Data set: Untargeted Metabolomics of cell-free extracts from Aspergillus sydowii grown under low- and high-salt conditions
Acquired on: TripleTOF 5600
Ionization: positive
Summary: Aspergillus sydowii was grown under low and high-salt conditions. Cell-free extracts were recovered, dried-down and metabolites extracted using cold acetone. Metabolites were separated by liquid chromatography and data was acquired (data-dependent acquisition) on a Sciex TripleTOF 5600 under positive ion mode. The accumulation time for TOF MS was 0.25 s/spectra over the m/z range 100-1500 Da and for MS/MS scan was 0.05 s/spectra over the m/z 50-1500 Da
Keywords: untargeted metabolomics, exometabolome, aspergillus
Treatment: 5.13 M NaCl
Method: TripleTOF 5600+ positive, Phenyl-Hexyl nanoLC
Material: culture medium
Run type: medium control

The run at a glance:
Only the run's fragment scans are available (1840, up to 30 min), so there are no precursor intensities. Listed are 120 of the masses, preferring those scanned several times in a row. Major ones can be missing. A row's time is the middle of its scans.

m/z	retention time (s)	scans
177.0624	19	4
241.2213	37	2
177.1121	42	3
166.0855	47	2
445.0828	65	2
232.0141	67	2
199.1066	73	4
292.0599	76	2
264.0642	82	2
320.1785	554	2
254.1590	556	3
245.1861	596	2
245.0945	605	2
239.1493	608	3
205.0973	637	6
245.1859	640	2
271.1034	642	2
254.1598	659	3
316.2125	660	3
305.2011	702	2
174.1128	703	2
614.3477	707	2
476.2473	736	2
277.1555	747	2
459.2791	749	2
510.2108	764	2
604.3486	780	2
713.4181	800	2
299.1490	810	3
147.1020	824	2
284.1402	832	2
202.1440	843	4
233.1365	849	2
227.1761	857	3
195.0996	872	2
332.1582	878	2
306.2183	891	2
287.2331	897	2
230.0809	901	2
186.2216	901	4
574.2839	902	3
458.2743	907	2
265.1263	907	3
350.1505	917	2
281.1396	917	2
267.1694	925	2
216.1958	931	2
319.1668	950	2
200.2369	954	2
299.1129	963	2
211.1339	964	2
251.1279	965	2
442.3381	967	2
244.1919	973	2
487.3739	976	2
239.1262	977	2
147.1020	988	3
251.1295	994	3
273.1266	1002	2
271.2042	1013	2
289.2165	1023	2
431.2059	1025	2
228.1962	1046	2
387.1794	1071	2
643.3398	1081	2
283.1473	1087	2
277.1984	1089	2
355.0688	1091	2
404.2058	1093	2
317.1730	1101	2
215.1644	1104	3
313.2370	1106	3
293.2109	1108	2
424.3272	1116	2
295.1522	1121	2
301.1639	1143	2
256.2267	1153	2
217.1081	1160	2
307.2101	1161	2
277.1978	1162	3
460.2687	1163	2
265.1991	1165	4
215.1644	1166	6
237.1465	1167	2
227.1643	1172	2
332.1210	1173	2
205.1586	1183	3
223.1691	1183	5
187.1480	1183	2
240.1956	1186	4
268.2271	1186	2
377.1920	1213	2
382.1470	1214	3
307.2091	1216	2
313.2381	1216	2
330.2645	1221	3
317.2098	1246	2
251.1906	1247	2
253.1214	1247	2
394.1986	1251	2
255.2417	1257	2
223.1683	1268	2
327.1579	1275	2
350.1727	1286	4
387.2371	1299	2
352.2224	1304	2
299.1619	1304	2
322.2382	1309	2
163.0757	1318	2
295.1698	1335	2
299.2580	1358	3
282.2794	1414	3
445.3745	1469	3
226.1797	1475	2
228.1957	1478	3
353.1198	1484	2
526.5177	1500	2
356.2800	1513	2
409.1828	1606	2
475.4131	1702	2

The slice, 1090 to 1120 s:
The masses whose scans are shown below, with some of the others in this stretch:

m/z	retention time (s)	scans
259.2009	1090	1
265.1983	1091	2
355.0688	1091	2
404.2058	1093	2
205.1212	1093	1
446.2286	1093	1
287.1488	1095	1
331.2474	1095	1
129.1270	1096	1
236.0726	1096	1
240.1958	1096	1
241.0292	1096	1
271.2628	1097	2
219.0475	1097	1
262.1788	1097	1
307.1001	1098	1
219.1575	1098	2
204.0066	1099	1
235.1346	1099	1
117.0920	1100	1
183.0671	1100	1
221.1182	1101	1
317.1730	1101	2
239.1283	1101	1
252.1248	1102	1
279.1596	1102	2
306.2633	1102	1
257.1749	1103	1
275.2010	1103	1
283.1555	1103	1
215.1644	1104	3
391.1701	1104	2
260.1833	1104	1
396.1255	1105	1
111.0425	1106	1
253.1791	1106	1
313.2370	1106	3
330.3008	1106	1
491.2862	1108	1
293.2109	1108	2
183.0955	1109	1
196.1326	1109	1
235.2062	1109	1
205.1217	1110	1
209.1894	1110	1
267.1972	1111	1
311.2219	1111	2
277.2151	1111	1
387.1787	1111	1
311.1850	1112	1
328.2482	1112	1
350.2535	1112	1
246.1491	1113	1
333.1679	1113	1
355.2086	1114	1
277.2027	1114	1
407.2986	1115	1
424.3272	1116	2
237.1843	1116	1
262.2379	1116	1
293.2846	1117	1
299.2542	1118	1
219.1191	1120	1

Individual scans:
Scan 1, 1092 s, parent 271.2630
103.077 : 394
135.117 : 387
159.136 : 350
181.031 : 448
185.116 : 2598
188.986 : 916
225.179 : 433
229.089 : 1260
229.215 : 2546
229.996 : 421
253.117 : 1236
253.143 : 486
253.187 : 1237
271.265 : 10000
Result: Ion formula probably C17H35O2+. A better scan would help confirm this.

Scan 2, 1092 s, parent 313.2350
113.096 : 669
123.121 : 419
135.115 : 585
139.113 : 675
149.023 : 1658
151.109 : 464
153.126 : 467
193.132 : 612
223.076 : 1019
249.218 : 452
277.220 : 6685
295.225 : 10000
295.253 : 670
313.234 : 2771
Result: Ion formula probably C18H33O4+. A better scan would help confirm this. Estimated probability 0.67.
Fragment ions:
  113.096 C7H13O+
  139.113 C9H15O+
  295.225 C18H31O3+ loss of H2O

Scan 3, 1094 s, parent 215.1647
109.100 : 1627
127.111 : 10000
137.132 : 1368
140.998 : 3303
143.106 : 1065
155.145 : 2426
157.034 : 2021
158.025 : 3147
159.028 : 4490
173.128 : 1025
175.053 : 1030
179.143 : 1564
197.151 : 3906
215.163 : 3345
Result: Ion formula probably C12H23O3+.

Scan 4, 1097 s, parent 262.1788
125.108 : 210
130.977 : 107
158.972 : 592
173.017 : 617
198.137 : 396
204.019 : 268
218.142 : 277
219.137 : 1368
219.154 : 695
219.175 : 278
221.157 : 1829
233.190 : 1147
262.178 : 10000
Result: Neutral losses: HNCO to 219.175. Low-mass fragments fit 125.108 C7H13N2+.

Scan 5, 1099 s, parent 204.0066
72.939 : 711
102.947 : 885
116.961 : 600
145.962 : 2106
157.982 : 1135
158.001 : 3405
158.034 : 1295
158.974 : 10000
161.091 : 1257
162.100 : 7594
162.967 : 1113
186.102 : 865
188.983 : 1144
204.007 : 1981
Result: Likely inorganic or metal-containing ion. Estimated probability 0.80.

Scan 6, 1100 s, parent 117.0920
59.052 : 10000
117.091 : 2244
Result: The ion is C6H13O2+. Much of the strong signal is not assigned to this ion.

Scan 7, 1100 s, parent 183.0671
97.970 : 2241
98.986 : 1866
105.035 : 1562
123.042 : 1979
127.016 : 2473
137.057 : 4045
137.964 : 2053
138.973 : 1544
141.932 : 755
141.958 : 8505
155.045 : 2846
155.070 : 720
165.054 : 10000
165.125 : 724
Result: Ion formula probably C9H11O4+. A better scan would help confirm this.

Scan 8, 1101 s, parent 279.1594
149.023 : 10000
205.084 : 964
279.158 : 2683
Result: Tentatively Dibutyl phthalate, CCCCOC(=O)c1ccccc1C(=O)OCCCC or a related isomer (C16H22O4, [M+H]+). Estimated probability 0.60. Likely class: Benzene and substituted derivatives.
Fragment ions:
  149.023 C8H5O3+
  205.084 C12H13O3+ loss of C4H10O
  279.158 precursor
Chance of each structure for C16H22O4 [M+H]+:
  Dibutyl phthalate, CCCCOC(=O)c1ccccc1C(=O)OCCCC: 0.35
  Diisobutyl phthalate, CC(C)COC(=O)c1ccccc1C(=O)OCC(C)C: 0.08
  Butyl isobutyl phthalate, CCCCOC(=O)c1ccccc1C(=O)OCC(C)C: 0.07
  Octyl hydrogen phthalate, CCCCCCCCOC(=O)c1ccccc1C(=O)O: 0.07
  something else: 0.43

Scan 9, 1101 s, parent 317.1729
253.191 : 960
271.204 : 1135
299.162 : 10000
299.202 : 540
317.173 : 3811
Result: Ion formula probably C17H26NaO4+. Estimated probability 0.65.
Fragment ions:
  299.162 C17H24NaO3+ loss of H2O
  317.173 precursor
Chance of each structure for C17H26O4 [M+Na]+:
  2-decyl-4,6-dihydroxybenzoic acid, CCCCCCCCCCc1cc(O)cc(O)c1C(=O)O: 0.12
  CCCCCCCCCc1cc(OC)cc(O)c1C(=O)O (in silico): 0.08
  4-decyl-2,3-dihydroxybenzoic acid, CCCCCCCCCCc1ccc(C(=O)O)c(O)c1O: 0.07
  2-hydroxy-6-(10-hydroxydecyl)benzoic acid, O=C(O)c1c(O)cccc1CCCCCCCCCCO: 0.04
  3-decyl-2,6-dihydroxybenzoic acid, CCCCCCCCCCc1ccc(O)c(C(=O)O)c1O: 0.03
  something else: 0.66

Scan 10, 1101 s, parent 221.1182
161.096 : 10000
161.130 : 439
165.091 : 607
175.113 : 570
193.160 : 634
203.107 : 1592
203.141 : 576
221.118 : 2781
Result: The ion is C13H17O3+. Estimated probability 1.00.
Fragment ions:
  161.096 C11H13O+ loss of C2H4O2
  165.091 C10H13O2+ loss of C3H4O
  175.113 C12H15O+ loss of CH2O2
  203.107 C13H15O2+ loss of H2O
  221.118 precursor

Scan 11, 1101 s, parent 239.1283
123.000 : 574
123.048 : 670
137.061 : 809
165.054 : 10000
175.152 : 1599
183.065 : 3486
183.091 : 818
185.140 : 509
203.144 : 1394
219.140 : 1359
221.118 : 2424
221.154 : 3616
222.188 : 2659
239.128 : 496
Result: Neutral losses: H2O to 221.118, C4H8 to 183.065.

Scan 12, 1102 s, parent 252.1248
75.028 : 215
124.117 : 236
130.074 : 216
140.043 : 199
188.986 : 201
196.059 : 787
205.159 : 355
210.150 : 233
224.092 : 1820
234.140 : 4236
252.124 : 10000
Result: Ion formula probably C13H18NO4+.

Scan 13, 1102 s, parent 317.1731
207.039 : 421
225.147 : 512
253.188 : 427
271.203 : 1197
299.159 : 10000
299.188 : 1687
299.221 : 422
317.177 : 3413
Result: The ion is C17H26NaO4+. Another ion of the same compound would help confirm this.

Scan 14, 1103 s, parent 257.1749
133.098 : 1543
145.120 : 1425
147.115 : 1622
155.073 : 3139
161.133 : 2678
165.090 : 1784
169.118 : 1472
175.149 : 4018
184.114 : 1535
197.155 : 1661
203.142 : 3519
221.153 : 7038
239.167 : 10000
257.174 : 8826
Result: Likely formula C14H24O4 ([M+H]+, ion C14H25O4+). Estimated probability 0.83.
Fragment ions:
  161.133 C12H17+
  175.149 C13H19+
  197.155 C12H21O2+ loss of C2H4O2
  203.142 C14H19O+ loss of 3 H2O
  221.153 C14H21O2+ loss of 2 H2O
  239.167 C14H23O3+ loss of H2O
  257.174 precursor

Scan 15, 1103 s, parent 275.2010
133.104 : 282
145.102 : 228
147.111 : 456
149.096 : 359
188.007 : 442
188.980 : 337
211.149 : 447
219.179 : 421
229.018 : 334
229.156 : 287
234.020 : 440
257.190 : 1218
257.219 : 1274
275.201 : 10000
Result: Ion formula probably C18H27O2+.

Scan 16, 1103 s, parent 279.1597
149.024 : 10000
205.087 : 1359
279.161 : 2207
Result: Tentatively Dibutyl phthalate, CCCCOC(=O)c1ccccc1C(=O)OCCCC or a related isomer (C16H22O4, [M+H]+). Estimated probability 0.60.
Fragment ions:
  149.024 C8H5O3+
  205.087 C12H13O3+ loss of C4H10O
  279.161 precursor
Chance of each structure for C16H22O4 [M+H]+:
  Dibutyl phthalate, CCCCOC(=O)c1ccccc1C(=O)OCCCC: 0.39
  Diisobutyl phthalate, CC(C)COC(=O)c1ccccc1C(=O)OCC(C)C: 0.07
  Octyl hydrogen phthalate, CCCCCCCCOC(=O)c1ccccc1C(=O)O: 0.06
  Butyl isobutyl phthalate, CCCCOC(=O)c1ccccc1C(=O)OCC(C)C: 0.06
  2-O-butan-2-yl 1-O-butyl benzene-1,2-dicarboxylate, CCCCOC(=O)c1ccccc1C(=O)OC(C)CC: 0.03
  something else: 0.39

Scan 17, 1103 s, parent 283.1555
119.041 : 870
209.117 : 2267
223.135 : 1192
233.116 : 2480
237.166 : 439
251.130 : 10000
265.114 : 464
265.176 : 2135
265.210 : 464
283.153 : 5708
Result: Ion formula probably C15H23O5+. A better scan would help confirm this. Estimated probability 0.81.
Fragment ions:
  209.117 C12H17O3+ loss of C3H6O2
  223.135 C13H19O3+ loss of C2H4O2
  233.116 C14H17O3+
  251.130 C14H19O4+ loss of CH4O
  283.153 precursor

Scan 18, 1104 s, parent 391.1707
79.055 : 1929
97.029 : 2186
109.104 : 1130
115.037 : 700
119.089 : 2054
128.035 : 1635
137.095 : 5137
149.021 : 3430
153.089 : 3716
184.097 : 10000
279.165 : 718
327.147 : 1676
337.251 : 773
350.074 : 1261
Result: Low-mass fragments fit 79.055 C6H7+.

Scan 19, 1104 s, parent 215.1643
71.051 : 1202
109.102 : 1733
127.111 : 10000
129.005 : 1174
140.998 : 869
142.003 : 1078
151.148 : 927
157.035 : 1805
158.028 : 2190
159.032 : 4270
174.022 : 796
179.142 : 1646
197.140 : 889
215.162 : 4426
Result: Ion formula probably C12H23O3+. Estimated probability 0.68.
Fragment ions:
  109.102 C8H13+
  127.111 C8H15O+ loss of C4H8O2
  151.148 C11H19+ loss of CH2O2 + H2O
  179.142 C12H19O+ loss of 2 H2O

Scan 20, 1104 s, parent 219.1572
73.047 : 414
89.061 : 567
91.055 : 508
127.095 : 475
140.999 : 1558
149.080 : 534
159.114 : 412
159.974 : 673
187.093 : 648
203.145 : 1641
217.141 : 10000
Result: No confident match or formula.

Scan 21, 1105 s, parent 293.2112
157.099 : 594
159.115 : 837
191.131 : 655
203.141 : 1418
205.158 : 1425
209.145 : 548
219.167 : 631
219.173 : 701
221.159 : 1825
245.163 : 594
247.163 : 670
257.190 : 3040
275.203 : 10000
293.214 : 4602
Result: Likely formula C18H28O3 ([M+H]+, ion C18H29O3+). Estimated probability 0.85.
Fragment ions:
  205.158 C14H21O+ loss of C4H8O2
  219.173 C15H23O+ loss of C3H6O2
  257.190 C18H25O+ loss of 2 H2O
  275.203 C18H27O2+ loss of H2O
  293.214 precursor

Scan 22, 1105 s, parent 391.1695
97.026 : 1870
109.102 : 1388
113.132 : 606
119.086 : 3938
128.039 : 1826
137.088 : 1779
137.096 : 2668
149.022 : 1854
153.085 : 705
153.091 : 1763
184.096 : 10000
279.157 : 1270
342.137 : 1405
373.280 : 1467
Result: Low-mass fragments fit 119.086 C9H11+, 113.132 C8H17+, 109.102 C8H13+.

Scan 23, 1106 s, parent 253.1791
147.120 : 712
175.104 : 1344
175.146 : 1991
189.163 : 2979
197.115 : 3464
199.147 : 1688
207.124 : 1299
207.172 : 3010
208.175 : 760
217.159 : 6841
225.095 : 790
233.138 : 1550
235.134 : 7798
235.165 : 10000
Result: Ion formula probably C15H25O3+.

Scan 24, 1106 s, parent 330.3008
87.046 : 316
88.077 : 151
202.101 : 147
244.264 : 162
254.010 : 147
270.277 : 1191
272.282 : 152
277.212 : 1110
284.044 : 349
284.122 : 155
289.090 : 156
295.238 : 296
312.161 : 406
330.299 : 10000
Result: Ion formula probably C19H40NO3+.

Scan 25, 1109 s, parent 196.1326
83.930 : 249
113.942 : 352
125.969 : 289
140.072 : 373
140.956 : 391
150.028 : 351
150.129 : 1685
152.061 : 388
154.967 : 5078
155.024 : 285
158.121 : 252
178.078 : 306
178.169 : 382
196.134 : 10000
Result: Ion formula probably C11H18NO2+. A better scan would help confirm this.

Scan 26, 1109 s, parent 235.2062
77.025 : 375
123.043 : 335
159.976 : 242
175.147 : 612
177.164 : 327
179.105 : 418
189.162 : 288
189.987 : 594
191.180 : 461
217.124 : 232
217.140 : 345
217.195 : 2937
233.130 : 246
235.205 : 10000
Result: The ion is C16H27O+. Estimated probability 0.95.
Fragment ions:
  177.164 C13H21+ loss of C3H6O
  189.162 C14H21+ loss of C2H6O
  191.180 C14H23+ loss of C2H4O
  217.195 C16H25+ loss of H2O
  235.205 precursor
Chance of each structure for C16H26O [M+H]+:
  CCCC1OC2CCCCC2C2=CCCCC21: 0.14
  CC(C)C1OC2CCCCC2C2=CCCCC21: 0.10
  CC1=C(CO)CC23CC1C(C)(C)C2CCC3C: 0.03
  something else: 0.73

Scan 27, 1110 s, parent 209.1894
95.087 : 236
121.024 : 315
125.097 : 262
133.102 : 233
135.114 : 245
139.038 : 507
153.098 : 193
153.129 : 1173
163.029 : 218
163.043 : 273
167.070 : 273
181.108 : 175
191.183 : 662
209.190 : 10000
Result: Ion formula probably C14H25O+.

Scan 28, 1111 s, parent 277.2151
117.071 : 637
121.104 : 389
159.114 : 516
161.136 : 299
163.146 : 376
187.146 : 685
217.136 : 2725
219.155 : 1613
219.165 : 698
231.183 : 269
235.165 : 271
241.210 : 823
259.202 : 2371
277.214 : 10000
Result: Ion formula probably C18H29O2+. Another ion of the same compound would help confirm this.

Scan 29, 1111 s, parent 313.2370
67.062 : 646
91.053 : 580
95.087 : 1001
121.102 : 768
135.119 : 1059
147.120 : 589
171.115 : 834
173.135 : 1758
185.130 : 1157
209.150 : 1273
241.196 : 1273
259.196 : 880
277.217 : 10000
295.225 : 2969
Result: Likely formula C18H32O4 ([M+H]+, ion C18H33O4+). Estimated probability 0.80.
Fragment ions:
  91.053 C7H7+
  95.087 C7H11+
  121.102 C9H13+
  241.196 C18H25+
  277.217 C18H29O2+ loss of 2 H2O
  295.225 C18H31O3+ loss of H2O

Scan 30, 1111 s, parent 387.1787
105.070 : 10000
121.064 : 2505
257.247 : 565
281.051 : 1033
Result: Likely formula C22H26O6 ([M+H]+, ion C22H27O6+). Estimated probability 0.90.
Fragment ions:
  105.070 C8H9+
  121.064 C8H9O+
Chance of each structure for C22H26O6 [M+H]+:
  Cc1ccc(C2OC3COC(c4ccc(C)cc4)OC3C(C(O)CO)O2)cc1: 0.51
  Cc1ccc(C2OCC(C3OC(c4ccc(C)cc4)OC3C(O)CO)O2)cc1: 0.05
  Cc1ccc(C2OCC(C(O)C(O)C3COC(c4ccc(C)cc4)O3)O2)cc1: 0.04
  something else: 0.40

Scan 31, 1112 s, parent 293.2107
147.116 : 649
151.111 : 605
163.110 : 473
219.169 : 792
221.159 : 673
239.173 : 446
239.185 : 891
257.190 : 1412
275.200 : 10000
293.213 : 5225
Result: Likely formula C18H28O3 ([M+H]+, ion C18H29O3+). Estimated probability 0.93.
Fragment ions:
  147.116 C11H15+
  151.111 C10H15O+
  257.190 C18H25O+ loss of 2 H2O
  275.200 C18H27O2+ loss of H2O
  293.213 precursor

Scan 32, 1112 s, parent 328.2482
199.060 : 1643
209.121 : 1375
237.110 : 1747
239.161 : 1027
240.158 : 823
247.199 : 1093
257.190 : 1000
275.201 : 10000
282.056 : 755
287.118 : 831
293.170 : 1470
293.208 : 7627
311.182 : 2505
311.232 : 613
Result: Ion formula probably C18H34NO4+.

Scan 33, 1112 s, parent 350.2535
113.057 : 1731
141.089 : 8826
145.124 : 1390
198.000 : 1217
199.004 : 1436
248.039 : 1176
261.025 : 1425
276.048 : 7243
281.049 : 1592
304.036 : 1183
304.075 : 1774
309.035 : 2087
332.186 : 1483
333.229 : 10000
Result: The ion is C17H36NO6+. A better scan would help confirm this.

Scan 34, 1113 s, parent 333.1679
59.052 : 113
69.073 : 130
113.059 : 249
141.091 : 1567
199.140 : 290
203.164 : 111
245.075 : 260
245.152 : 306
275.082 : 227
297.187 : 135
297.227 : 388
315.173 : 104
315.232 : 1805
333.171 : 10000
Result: Ion formula probably C17H26NaO5+. Another ion of the same compound would help confirm this.

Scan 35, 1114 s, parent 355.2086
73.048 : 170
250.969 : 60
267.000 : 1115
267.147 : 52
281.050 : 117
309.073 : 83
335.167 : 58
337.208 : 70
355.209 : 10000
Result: The ion is C17H32NaO6+. Another ion of the same compound would help confirm this.

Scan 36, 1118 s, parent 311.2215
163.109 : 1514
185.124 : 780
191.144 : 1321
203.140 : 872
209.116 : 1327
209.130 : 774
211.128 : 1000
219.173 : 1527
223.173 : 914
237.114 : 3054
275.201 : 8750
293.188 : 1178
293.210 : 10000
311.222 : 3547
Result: Likely formula C18H30O4 ([M+H]+, ion C18H31O4+). Estimated probability 0.84.
Fragment ions:
  191.144 C13H19O+
  209.116 C12H17O3+
  219.173 C15H23O+ loss of C3H8O3
  275.201 C18H27O2+ loss of 2 H2O
  293.210 C18H29O3+ loss of H2O
  311.222 precursor

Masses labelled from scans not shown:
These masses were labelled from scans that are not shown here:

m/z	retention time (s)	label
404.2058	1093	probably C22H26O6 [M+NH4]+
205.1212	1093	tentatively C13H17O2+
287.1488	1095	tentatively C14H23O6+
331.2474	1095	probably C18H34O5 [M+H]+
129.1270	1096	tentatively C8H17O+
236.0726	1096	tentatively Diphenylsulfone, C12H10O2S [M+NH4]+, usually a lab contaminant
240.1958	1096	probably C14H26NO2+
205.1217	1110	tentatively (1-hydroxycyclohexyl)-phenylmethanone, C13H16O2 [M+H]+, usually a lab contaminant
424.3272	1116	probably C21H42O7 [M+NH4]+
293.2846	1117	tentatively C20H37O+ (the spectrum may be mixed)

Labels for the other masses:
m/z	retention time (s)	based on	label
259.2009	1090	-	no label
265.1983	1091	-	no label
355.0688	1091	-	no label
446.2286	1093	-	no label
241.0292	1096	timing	probably [M+Na]+ of the molecule that gives 236.0726 (tentatively Diphenylsulfone), usually a lab contaminant
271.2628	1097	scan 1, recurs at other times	tentatively C17H35O2+ (perhaps background, or a peak's tail)
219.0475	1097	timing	probably [M+H]+ of the molecule that gives 236.0726 (tentatively Diphenylsulfone), usually a lab contaminant
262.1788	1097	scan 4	no label
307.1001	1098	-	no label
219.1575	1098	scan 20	no label
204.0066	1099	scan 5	probably an inorganic or metal-containing ion
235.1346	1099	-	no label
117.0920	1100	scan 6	probably C6H13O2+ (the spectrum may be mixed)
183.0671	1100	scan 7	tentatively C9H11O4+
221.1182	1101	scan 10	C13H17O3+
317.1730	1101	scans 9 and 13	tentatively C17H26NaO4+
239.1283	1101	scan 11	no label
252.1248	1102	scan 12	tentatively C13H18NO4+
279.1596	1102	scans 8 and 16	tentatively Dibutyl phthalate or an isomer, C16H22O4 [M+H]+, usually a lab contaminant
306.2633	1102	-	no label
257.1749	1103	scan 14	probably C14H24O4 [M+H]+
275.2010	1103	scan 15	tentatively C18H27O2+
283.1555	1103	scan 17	tentatively C15H23O5+
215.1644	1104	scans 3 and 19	tentatively C12H23O3+
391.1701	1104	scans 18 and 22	no label
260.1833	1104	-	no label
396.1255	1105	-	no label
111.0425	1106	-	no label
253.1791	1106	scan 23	tentatively C15H25O3+
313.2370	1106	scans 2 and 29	probably C18H32O4 [M+H]+
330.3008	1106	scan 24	tentatively C19H40NO3+
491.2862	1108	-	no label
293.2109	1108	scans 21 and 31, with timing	probably [M+H-H2O]+ of the molecule that gives 311.2219 (C18H30O4)
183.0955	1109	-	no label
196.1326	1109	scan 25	tentatively C11H18NO2+
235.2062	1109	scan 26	C16H27O+
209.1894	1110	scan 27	tentatively C14H25O+
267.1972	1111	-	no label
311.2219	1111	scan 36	probably C18H30O4 [M+H]+
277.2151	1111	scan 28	tentatively C18H29O2+
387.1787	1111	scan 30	probably C22H26O6 [M+H]+
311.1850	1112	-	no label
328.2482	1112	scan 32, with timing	probably [M+NH4]+ of the molecule that gives 311.2219 (C18H30O4)
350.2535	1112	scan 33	probably C17H36NO6+
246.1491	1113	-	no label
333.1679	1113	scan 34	tentatively C17H26NaO5+
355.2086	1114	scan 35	probably C17H32NaO6+
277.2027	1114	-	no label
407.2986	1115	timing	probably [M+H]+ of the molecule that gives 424.3272 (C21H42O7)
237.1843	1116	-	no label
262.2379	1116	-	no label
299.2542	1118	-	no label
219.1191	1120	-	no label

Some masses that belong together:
- At 1096 s, 3 masses probably come from one molecule, tentatively Diphenylsulfone (C12H10O2S), usually a lab contaminant: 236.0726 [M+NH4]+, 219.0475 [M+H]+ and 241.0292 [M+Na]+.
- At 1111 s, 3 masses probably come from one molecule, C18H30O4: 311.2219 [M+H]+, 328.2482 [M+NH4]+ and 293.2109 [M+H-H2O]+.
- At 1116 s, 2 masses probably come from one molecule, C21H42O7: 424.3272 [M+NH4]+ and 407.2986 [M+H]+.